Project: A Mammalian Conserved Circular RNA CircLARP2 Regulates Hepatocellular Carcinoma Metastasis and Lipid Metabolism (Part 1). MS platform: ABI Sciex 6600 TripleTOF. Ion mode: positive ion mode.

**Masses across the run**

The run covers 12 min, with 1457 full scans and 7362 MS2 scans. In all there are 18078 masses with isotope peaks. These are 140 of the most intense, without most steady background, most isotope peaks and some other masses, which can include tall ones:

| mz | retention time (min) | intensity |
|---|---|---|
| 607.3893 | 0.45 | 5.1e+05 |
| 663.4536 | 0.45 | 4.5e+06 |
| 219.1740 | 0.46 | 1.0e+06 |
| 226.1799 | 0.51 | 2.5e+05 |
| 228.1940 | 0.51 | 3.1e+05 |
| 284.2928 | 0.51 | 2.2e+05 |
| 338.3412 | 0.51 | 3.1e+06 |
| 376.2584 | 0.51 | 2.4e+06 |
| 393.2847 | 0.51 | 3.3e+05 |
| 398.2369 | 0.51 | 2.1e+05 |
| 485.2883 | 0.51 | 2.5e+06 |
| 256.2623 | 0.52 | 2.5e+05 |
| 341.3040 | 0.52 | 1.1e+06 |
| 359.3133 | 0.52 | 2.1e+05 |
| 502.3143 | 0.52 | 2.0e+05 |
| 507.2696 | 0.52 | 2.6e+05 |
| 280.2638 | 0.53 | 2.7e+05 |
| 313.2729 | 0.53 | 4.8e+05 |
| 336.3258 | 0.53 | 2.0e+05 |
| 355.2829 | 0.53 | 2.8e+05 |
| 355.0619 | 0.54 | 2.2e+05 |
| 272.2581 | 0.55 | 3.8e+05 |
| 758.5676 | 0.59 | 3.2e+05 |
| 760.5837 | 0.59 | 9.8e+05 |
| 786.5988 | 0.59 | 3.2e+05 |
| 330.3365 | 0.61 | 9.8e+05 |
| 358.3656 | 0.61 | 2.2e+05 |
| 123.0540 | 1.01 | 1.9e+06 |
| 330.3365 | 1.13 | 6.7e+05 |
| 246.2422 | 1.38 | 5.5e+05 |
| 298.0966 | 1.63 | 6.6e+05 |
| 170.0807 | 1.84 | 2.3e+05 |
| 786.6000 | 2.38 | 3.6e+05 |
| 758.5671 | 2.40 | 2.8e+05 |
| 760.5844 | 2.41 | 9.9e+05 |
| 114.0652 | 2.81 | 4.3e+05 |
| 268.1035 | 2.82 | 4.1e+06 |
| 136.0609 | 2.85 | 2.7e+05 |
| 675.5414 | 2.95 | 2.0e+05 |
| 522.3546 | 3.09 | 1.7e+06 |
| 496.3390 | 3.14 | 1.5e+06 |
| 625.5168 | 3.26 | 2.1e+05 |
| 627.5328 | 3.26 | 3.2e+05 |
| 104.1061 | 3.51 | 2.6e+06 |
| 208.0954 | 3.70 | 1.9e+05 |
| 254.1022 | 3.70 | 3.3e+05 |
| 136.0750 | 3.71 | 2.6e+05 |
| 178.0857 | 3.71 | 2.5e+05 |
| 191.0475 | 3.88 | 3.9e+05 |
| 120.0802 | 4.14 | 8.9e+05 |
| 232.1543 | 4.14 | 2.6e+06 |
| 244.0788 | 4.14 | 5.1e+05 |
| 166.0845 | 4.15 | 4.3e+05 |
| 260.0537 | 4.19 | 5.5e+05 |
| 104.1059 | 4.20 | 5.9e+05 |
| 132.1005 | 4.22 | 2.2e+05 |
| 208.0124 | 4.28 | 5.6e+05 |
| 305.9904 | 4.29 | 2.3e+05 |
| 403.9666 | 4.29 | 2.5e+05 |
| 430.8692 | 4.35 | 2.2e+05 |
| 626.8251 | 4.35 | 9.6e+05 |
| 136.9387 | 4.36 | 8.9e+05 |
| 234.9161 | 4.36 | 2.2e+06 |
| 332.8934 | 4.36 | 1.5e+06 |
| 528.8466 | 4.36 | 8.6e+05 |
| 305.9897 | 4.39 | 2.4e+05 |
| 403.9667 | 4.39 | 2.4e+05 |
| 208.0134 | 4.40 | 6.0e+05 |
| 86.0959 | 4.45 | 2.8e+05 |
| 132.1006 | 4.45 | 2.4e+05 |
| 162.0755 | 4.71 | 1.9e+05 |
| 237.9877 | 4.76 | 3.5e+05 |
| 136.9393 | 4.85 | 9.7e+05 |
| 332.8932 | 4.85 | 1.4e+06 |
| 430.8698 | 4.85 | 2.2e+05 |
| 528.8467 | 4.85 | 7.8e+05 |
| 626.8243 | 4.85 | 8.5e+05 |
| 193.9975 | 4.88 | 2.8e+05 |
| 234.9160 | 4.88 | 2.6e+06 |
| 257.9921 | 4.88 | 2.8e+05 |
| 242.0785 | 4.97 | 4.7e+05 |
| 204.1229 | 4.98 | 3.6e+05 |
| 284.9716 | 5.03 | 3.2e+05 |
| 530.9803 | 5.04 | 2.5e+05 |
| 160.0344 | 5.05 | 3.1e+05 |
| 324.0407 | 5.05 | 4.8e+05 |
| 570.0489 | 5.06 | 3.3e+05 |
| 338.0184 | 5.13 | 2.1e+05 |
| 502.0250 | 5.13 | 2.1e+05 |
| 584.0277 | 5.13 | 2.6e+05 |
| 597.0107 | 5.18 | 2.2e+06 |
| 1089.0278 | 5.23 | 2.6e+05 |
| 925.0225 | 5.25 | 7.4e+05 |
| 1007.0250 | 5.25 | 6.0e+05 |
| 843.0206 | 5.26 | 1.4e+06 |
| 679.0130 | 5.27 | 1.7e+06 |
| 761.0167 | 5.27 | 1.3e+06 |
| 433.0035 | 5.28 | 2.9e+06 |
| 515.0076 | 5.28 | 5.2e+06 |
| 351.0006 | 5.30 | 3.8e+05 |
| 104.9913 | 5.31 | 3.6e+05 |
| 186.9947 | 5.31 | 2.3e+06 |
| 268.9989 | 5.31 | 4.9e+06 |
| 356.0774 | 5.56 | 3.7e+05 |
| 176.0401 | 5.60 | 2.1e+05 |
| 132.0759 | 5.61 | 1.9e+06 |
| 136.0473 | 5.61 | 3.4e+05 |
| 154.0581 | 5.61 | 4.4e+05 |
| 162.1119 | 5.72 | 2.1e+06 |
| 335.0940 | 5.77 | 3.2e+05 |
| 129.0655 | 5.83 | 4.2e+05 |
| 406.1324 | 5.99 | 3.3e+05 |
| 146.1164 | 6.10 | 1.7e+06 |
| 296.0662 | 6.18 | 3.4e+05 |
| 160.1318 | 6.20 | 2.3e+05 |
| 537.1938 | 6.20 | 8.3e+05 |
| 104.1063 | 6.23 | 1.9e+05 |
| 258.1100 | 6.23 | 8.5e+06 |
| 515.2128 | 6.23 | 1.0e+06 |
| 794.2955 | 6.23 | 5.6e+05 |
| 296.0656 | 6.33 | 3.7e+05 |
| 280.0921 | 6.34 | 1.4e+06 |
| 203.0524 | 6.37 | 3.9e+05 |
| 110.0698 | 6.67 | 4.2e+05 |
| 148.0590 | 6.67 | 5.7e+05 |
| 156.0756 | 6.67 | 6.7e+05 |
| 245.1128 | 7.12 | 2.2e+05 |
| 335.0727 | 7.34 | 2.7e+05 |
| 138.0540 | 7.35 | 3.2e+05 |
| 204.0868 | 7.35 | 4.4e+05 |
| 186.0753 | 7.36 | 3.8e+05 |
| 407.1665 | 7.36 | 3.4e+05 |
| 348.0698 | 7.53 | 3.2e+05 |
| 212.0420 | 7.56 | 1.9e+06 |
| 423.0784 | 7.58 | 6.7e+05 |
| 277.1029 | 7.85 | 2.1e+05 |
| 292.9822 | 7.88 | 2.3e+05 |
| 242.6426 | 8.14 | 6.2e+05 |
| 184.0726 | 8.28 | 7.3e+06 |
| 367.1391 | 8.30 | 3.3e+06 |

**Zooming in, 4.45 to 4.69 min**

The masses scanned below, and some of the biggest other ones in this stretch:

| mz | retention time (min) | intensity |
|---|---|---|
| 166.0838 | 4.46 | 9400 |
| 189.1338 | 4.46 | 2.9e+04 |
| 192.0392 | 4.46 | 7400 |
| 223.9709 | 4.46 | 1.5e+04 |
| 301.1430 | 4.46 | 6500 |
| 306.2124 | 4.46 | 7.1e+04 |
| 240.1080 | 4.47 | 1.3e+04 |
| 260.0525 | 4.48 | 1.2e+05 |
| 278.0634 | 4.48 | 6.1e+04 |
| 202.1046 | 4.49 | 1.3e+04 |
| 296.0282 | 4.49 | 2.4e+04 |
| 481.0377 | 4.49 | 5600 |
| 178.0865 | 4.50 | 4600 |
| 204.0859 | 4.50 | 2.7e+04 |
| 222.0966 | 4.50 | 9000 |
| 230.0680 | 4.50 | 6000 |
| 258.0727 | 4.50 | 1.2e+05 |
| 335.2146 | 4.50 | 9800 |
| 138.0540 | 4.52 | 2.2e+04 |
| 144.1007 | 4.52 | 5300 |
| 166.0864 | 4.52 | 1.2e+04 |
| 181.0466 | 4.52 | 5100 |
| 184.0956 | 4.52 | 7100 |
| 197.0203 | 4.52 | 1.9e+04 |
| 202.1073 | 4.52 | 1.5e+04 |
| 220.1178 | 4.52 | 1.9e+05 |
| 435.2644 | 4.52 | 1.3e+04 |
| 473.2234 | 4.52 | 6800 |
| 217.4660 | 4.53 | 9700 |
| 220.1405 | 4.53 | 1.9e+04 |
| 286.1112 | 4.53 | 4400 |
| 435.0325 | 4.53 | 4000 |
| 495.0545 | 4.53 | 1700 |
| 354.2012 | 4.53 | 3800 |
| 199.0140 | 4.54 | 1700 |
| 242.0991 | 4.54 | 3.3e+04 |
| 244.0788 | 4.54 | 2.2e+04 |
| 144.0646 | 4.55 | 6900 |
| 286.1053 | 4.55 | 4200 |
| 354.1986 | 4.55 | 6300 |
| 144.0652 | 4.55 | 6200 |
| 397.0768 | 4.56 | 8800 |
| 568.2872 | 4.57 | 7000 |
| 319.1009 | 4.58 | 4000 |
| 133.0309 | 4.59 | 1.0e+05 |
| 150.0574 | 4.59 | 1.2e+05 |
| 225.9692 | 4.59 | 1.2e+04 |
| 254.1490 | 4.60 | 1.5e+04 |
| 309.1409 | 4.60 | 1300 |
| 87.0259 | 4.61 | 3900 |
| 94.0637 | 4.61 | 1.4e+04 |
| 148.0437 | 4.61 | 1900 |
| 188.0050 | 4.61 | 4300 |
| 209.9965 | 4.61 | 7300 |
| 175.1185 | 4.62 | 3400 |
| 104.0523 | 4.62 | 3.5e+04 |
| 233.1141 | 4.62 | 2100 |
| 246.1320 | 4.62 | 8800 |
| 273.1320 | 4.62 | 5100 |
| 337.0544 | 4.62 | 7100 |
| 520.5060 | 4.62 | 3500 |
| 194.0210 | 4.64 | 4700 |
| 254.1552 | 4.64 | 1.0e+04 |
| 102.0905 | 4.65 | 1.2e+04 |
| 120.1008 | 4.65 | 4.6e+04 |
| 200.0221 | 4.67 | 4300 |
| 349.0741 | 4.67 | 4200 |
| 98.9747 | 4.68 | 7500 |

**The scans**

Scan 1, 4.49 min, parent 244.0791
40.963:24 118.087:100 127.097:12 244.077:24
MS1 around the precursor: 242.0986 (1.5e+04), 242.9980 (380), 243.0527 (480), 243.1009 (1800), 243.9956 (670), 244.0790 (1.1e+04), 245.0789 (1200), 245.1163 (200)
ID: Likely formula C8H15NO6 ([M+Na]+, ion C8H15NNaO6+). This ion alone may not settle the call.
Peaks: 118.087 C5H12NO2+; 244.077 C8H15NNaO6+ precursor

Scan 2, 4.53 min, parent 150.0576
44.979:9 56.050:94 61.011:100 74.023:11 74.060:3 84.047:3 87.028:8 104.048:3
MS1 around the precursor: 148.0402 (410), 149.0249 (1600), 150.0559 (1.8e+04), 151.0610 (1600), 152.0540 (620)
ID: C5H11NO2S, seen as [M+H]+. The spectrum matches Methionine, CSCCC(N)C(=O)O (MSI level 2). No standard was run, so an isomer is possible.
Peaks: 56.050 C3H6N+; 61.011 C2H5S+; 74.023 C2H4NO2+; 74.060 C3H8NO+

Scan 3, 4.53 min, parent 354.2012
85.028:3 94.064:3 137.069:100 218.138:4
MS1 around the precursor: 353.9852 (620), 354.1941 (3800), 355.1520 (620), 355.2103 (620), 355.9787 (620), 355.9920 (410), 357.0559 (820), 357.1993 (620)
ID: Candidate ion formulas, none certain: C17H28N3O5+, score 0.32.

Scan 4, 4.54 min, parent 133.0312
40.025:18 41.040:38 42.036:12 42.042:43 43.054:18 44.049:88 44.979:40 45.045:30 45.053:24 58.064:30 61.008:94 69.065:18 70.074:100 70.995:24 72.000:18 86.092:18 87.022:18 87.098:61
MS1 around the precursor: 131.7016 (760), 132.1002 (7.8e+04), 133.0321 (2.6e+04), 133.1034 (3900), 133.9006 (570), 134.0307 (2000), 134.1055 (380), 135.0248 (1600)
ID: Ion formula C5H9O2S+; adduct and structure open. A better scan would help confirm this. Much of the strong signal is not assigned to this ion.

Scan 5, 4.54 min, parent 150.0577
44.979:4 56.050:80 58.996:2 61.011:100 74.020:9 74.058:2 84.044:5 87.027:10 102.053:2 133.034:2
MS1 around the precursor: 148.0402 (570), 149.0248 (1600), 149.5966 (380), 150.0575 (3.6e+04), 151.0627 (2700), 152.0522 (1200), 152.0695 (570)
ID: Level 2: Methionine | C5H11NO2S | [M+H]+ | CSCCC(N)C(=O)O.
Peaks: 56.050 C3H6N+; 58.996 C2H3S+; 61.011 C2H5S+; 84.044 C4H6NO+; 87.027 C4H7S+

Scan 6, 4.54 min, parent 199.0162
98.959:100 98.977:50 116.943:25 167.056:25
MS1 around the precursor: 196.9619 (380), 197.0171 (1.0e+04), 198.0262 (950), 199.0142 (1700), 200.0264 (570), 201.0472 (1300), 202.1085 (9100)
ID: Reads as inorganic or metal-containing ion.

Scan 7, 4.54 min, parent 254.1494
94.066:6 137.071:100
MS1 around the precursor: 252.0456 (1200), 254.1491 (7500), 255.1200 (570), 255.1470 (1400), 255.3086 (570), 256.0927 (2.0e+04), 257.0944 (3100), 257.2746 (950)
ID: Best ion formula, uncertain: C12H20N3O3+.
Peaks: 94.066 C6H8N+; 137.071 C7H9N2O+

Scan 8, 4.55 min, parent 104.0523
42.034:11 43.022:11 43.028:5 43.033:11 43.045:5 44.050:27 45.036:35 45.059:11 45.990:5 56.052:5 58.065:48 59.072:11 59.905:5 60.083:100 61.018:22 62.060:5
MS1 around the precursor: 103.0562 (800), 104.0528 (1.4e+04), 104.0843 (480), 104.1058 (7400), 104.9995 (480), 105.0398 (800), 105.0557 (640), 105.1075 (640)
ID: Ion formula C4H10NS+; adduct and structure open. A better scan would help confirm this. Much of the strong signal is not assigned to this ion.

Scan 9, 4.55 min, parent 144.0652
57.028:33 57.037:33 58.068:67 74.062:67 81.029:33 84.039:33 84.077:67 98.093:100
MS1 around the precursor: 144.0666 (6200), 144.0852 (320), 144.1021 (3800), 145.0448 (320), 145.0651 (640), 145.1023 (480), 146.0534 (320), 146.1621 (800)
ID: Best ion formula, uncertain: C6H10NO3+. A better scan would help confirm this. Much of the strong signal is not assigned to this ion.

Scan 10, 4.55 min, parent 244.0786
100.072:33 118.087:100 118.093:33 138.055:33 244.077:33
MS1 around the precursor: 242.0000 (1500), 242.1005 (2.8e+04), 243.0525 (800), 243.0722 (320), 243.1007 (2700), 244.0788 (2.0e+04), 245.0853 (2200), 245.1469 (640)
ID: Likely formula C8H15NO6 ([M+Na]+, ion C8H15NNaO6+). Likely class: Organooxygen compounds. This ion alone may not settle the call.
Peaks: 118.087 C5H12NO2+; 138.055 C7H8NO2+; 244.077 C8H15NNaO6+ precursor

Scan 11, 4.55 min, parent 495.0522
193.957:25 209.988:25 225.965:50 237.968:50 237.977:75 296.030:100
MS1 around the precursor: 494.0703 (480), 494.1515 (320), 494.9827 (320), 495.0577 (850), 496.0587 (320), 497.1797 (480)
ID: Reads as inorganic or metal-containing ion.

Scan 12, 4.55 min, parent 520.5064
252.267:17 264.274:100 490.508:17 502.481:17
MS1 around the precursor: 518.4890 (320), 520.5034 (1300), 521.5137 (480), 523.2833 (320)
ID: Best ion formula, uncertain: C34H66NO2+. A better scan would help confirm this. Much of the strong signal is not assigned to this ion.

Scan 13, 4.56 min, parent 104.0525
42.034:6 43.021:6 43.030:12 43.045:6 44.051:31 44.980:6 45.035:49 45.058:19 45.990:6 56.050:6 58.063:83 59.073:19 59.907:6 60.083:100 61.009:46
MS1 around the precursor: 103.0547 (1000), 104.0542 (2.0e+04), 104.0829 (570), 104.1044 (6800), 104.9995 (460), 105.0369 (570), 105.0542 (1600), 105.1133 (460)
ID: Best ion formula, uncertain: C4H10NS+. This spectrum alone may not be enough to confirm it. Much of the strong signal is not assigned to this ion.

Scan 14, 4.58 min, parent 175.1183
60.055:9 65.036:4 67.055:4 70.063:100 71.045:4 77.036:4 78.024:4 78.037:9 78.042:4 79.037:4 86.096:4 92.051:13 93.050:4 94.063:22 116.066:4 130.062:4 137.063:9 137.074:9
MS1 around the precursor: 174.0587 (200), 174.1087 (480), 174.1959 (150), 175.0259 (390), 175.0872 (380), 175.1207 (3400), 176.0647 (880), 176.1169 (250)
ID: Best ion formula, uncertain: C6H15N4O2+. Much of the strong signal is not assigned to this ion.

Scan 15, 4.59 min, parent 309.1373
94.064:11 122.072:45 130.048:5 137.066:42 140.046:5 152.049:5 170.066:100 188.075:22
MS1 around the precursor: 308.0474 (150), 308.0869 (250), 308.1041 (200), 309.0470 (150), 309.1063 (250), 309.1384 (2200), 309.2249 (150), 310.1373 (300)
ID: Best ion formula, uncertain: C14H21N4O2S+. Much of the strong signal is not assigned to this ion.

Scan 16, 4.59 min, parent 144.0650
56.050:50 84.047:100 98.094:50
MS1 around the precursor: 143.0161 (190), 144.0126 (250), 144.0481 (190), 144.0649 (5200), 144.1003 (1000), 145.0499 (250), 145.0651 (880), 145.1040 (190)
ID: Best ion formula, uncertain: C6H10NO3+. Much of the strong signal is not assigned to this ion.

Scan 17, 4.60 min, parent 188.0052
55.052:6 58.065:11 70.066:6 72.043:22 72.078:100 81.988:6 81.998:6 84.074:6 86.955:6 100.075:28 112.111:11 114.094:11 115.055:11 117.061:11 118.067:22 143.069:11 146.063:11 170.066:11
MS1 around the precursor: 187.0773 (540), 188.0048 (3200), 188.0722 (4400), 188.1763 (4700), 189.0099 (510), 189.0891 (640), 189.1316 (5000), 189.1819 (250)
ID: Not annotated. The spectrum may be mixed.

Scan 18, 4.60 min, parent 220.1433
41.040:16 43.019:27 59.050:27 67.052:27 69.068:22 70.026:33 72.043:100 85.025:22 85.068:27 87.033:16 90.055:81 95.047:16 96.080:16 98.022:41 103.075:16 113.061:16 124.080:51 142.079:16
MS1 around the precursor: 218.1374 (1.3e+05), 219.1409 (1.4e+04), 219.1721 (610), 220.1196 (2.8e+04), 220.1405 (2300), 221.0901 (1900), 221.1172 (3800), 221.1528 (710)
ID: By mass alone: 69.068 C5H9+, 59.050 C3H7O+, 43.019 C2H3O+, 41.040 C3H5+. The spectrum may be mixed.

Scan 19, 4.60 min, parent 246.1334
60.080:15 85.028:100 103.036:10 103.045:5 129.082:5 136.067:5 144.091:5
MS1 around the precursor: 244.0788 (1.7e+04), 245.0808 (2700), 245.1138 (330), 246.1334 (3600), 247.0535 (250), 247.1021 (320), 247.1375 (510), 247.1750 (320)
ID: Fragments are those of a acylcarnitine. Mass fits CAR 4:1;O, C11H19NO5, as [M+H]+.
Peaks: 60.080 C3H10N+; 85.028 C4H5O2+

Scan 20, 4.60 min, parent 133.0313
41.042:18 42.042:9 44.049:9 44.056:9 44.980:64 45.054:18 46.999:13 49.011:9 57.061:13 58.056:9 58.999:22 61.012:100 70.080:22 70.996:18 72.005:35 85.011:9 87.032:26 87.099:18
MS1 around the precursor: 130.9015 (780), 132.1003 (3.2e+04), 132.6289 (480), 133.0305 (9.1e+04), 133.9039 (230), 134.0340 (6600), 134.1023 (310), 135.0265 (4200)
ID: Ion formula C5H9O2S+; adduct and structure open. This ion alone may not settle the call. Much of the strong signal is not assigned to this ion.

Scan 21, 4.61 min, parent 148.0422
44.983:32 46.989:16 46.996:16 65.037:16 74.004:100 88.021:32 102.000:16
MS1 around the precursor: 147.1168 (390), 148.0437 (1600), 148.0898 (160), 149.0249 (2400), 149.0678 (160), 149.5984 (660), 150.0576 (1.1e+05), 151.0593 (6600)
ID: Likely formula C5H9NO2S ([M+H]+, ion C5H10NO2S+).

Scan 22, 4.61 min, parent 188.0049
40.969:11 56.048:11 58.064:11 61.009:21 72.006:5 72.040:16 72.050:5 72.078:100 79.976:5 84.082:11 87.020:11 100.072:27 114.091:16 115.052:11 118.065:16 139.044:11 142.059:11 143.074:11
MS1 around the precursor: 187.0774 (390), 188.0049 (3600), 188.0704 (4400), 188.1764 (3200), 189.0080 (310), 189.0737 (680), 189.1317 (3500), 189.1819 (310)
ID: No confident match or formula. The spectrum may be mixed.

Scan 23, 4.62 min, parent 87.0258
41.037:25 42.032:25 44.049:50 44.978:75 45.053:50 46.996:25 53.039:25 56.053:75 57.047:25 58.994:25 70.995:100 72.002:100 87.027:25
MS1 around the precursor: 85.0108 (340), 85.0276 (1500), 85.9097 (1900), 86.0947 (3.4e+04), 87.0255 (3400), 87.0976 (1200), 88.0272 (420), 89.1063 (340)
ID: Ion formula C4H7S+; adduct and structure open. May be an in-source fragment.
Peaks: 41.037 C3H5+; 46.996 CH3S+; 53.039 C4H5+; 58.994 C2H3S+; 70.995 C3H3S+; 87.027 C4H7S+ precursor

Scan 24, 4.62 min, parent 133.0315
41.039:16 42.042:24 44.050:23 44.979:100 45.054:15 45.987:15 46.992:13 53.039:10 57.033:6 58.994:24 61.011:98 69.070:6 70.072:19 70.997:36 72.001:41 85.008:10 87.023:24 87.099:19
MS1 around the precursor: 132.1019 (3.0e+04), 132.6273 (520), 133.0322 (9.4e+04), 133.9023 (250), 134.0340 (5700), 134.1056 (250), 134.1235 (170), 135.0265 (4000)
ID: Likely formula C5H8O2S ([M+H]+, ion C5H9O2S+).
Peaks: 41.039 C3H5+; 44.979 CHS+; 53.039 C4H5+; 57.033 C3H5O+; 58.994 C2H3S+; 61.011 C2H5S+; 69.070 C5H9+

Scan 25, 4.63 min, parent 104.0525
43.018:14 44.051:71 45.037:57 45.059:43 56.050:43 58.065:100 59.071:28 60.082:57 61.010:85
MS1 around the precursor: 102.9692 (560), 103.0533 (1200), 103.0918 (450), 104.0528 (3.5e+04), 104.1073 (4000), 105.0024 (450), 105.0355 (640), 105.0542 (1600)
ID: Likely formula C4H9NS ([M+H]+, ion C4H10NS+). A better scan would help confirm this.
Structure candidates for C4H9NS [M+H]+, most likely first: Thiomorpholine, C1CSCCN1, p=29%; 2-methyl-1,3-thiazolidine, CC1NCCS1, p=4%; none of these, p=67%
Peaks: 56.050 C3H6N+; 58.065 C3H8N+; 60.082 C3H10N+; 61.010 C2H5S+

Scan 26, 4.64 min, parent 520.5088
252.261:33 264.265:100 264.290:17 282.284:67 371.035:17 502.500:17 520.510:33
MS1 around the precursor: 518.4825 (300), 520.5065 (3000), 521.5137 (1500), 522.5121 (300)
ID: Best ion formula, uncertain: C34H66NO2+. A better scan would help confirm this. Much of the strong signal is not assigned to this ion.

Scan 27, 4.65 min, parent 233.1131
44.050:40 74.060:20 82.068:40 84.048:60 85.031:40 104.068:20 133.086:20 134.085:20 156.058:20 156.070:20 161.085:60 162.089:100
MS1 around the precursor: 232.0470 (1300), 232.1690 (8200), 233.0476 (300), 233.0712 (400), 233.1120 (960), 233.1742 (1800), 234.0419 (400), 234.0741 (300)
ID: By mass alone: 74.060 C3H8NO+, 44.050 C2H6N+. The spectrum may be mixed.

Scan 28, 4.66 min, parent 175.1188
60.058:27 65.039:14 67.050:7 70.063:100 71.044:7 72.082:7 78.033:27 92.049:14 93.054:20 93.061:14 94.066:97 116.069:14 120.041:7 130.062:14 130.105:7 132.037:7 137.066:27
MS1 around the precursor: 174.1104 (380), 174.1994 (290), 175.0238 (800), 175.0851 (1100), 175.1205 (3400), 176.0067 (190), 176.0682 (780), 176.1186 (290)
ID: Best ion formula, uncertain: C6H15N4O2+.

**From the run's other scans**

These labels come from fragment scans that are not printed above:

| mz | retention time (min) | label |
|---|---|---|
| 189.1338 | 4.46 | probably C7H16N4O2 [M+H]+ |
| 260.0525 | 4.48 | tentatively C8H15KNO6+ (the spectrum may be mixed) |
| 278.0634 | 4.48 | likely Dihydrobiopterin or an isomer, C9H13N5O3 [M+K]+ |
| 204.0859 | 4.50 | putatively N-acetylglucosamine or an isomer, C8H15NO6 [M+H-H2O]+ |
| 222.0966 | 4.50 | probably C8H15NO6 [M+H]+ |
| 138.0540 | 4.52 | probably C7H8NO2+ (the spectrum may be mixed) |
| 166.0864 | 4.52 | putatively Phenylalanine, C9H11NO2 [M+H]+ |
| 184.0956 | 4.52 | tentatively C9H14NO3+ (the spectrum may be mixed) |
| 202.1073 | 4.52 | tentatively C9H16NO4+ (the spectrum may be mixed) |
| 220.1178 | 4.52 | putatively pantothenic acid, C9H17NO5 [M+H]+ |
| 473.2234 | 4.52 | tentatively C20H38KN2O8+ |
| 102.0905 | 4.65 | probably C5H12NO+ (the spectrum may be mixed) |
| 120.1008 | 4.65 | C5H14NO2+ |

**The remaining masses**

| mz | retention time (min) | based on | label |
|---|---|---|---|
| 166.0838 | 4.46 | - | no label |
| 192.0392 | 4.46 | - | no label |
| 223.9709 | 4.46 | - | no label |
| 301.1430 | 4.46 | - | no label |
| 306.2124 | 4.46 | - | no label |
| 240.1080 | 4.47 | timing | probably [M+H]+ of the molecule that gives 278.0634 (likely Dihydrobiopterin or an isomer) |
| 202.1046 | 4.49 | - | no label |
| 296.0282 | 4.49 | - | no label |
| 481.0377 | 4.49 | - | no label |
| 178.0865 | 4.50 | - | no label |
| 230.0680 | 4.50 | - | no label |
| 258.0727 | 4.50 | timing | probably [M+K]+ of the molecule that gives 220.1178 (putatively pantothenic acid) |
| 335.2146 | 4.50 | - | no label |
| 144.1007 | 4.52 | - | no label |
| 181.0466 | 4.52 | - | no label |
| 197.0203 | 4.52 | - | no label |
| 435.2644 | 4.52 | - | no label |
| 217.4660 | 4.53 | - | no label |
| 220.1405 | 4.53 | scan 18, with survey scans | probably an isotope peak of 218.1378 |
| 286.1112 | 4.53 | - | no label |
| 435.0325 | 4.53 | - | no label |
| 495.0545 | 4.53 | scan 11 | probably an inorganic or metal-containing ion |
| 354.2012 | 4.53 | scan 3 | no label |
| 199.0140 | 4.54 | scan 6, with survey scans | probably an isotope peak of 197.0203 |
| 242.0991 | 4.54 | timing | probably [M+Na]+ of the molecule that gives 220.1178 (putatively pantothenic acid) |
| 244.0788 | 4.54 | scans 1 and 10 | probably C8H15NO6 [M+Na]+ |
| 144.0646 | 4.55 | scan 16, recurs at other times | tentatively C6H10NO3+ (the spectrum may be mixed) (perhaps background, or a peak's tail) |
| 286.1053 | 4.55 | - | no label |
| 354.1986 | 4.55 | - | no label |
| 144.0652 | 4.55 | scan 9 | tentatively C6H10NO3+ (the spectrum may be mixed) |
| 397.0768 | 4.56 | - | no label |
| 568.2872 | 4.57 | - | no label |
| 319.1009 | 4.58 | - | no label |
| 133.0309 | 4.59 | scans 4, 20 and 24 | probably C5H8O2S [M+H]+ |
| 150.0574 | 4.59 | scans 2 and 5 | putatively Methionine, C5H11NO2S [M+H]+ |
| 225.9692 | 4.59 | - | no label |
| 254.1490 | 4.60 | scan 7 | tentatively C12H20N3O3+ |
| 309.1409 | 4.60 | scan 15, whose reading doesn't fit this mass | no label |
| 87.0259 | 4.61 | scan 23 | probably C4H7S+ |
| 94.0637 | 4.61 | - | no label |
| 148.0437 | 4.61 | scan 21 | probably C5H9NO2S [M+H]+ |
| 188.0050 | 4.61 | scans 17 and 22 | no label |
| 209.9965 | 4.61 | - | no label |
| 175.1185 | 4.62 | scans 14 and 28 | tentatively C6H15N4O2+ (the spectrum may be mixed) |
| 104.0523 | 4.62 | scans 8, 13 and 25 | probably C4H9NS [M+H]+ |
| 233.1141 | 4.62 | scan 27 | no label |
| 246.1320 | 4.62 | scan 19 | CAR 4:1;O, C11H19NO5 [M+H]+ |
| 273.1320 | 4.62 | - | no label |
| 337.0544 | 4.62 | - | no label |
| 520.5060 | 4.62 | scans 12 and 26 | tentatively C34H66NO2+ (the spectrum may be mixed) |
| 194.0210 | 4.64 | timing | probably [M+2Na-H]+ of the molecule that gives 150.0574 (putatively Methionine) |
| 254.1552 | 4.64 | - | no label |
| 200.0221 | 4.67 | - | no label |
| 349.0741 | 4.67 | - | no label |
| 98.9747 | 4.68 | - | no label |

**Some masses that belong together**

- At 4.48 min, 2 masses probably come from one molecule, likely Dihydrobiopterin or an isomer (C9H13N5O3): 278.0634 [M+K]+ and 240.1080 [M+H]+.
- At 4.52 min, 3 masses probably come from one molecule, putatively pantothenic acid (C9H17NO5): 220.1178 [M+H]+, 242.0991 [M+Na]+ and 258.0727 [M+K]+.
- At 4.59 min, 2 masses probably come from one molecule, putatively Methionine (C5H11NO2S): 150.0574 [M+H]+ and 194.0210 [M+2Na-H]+.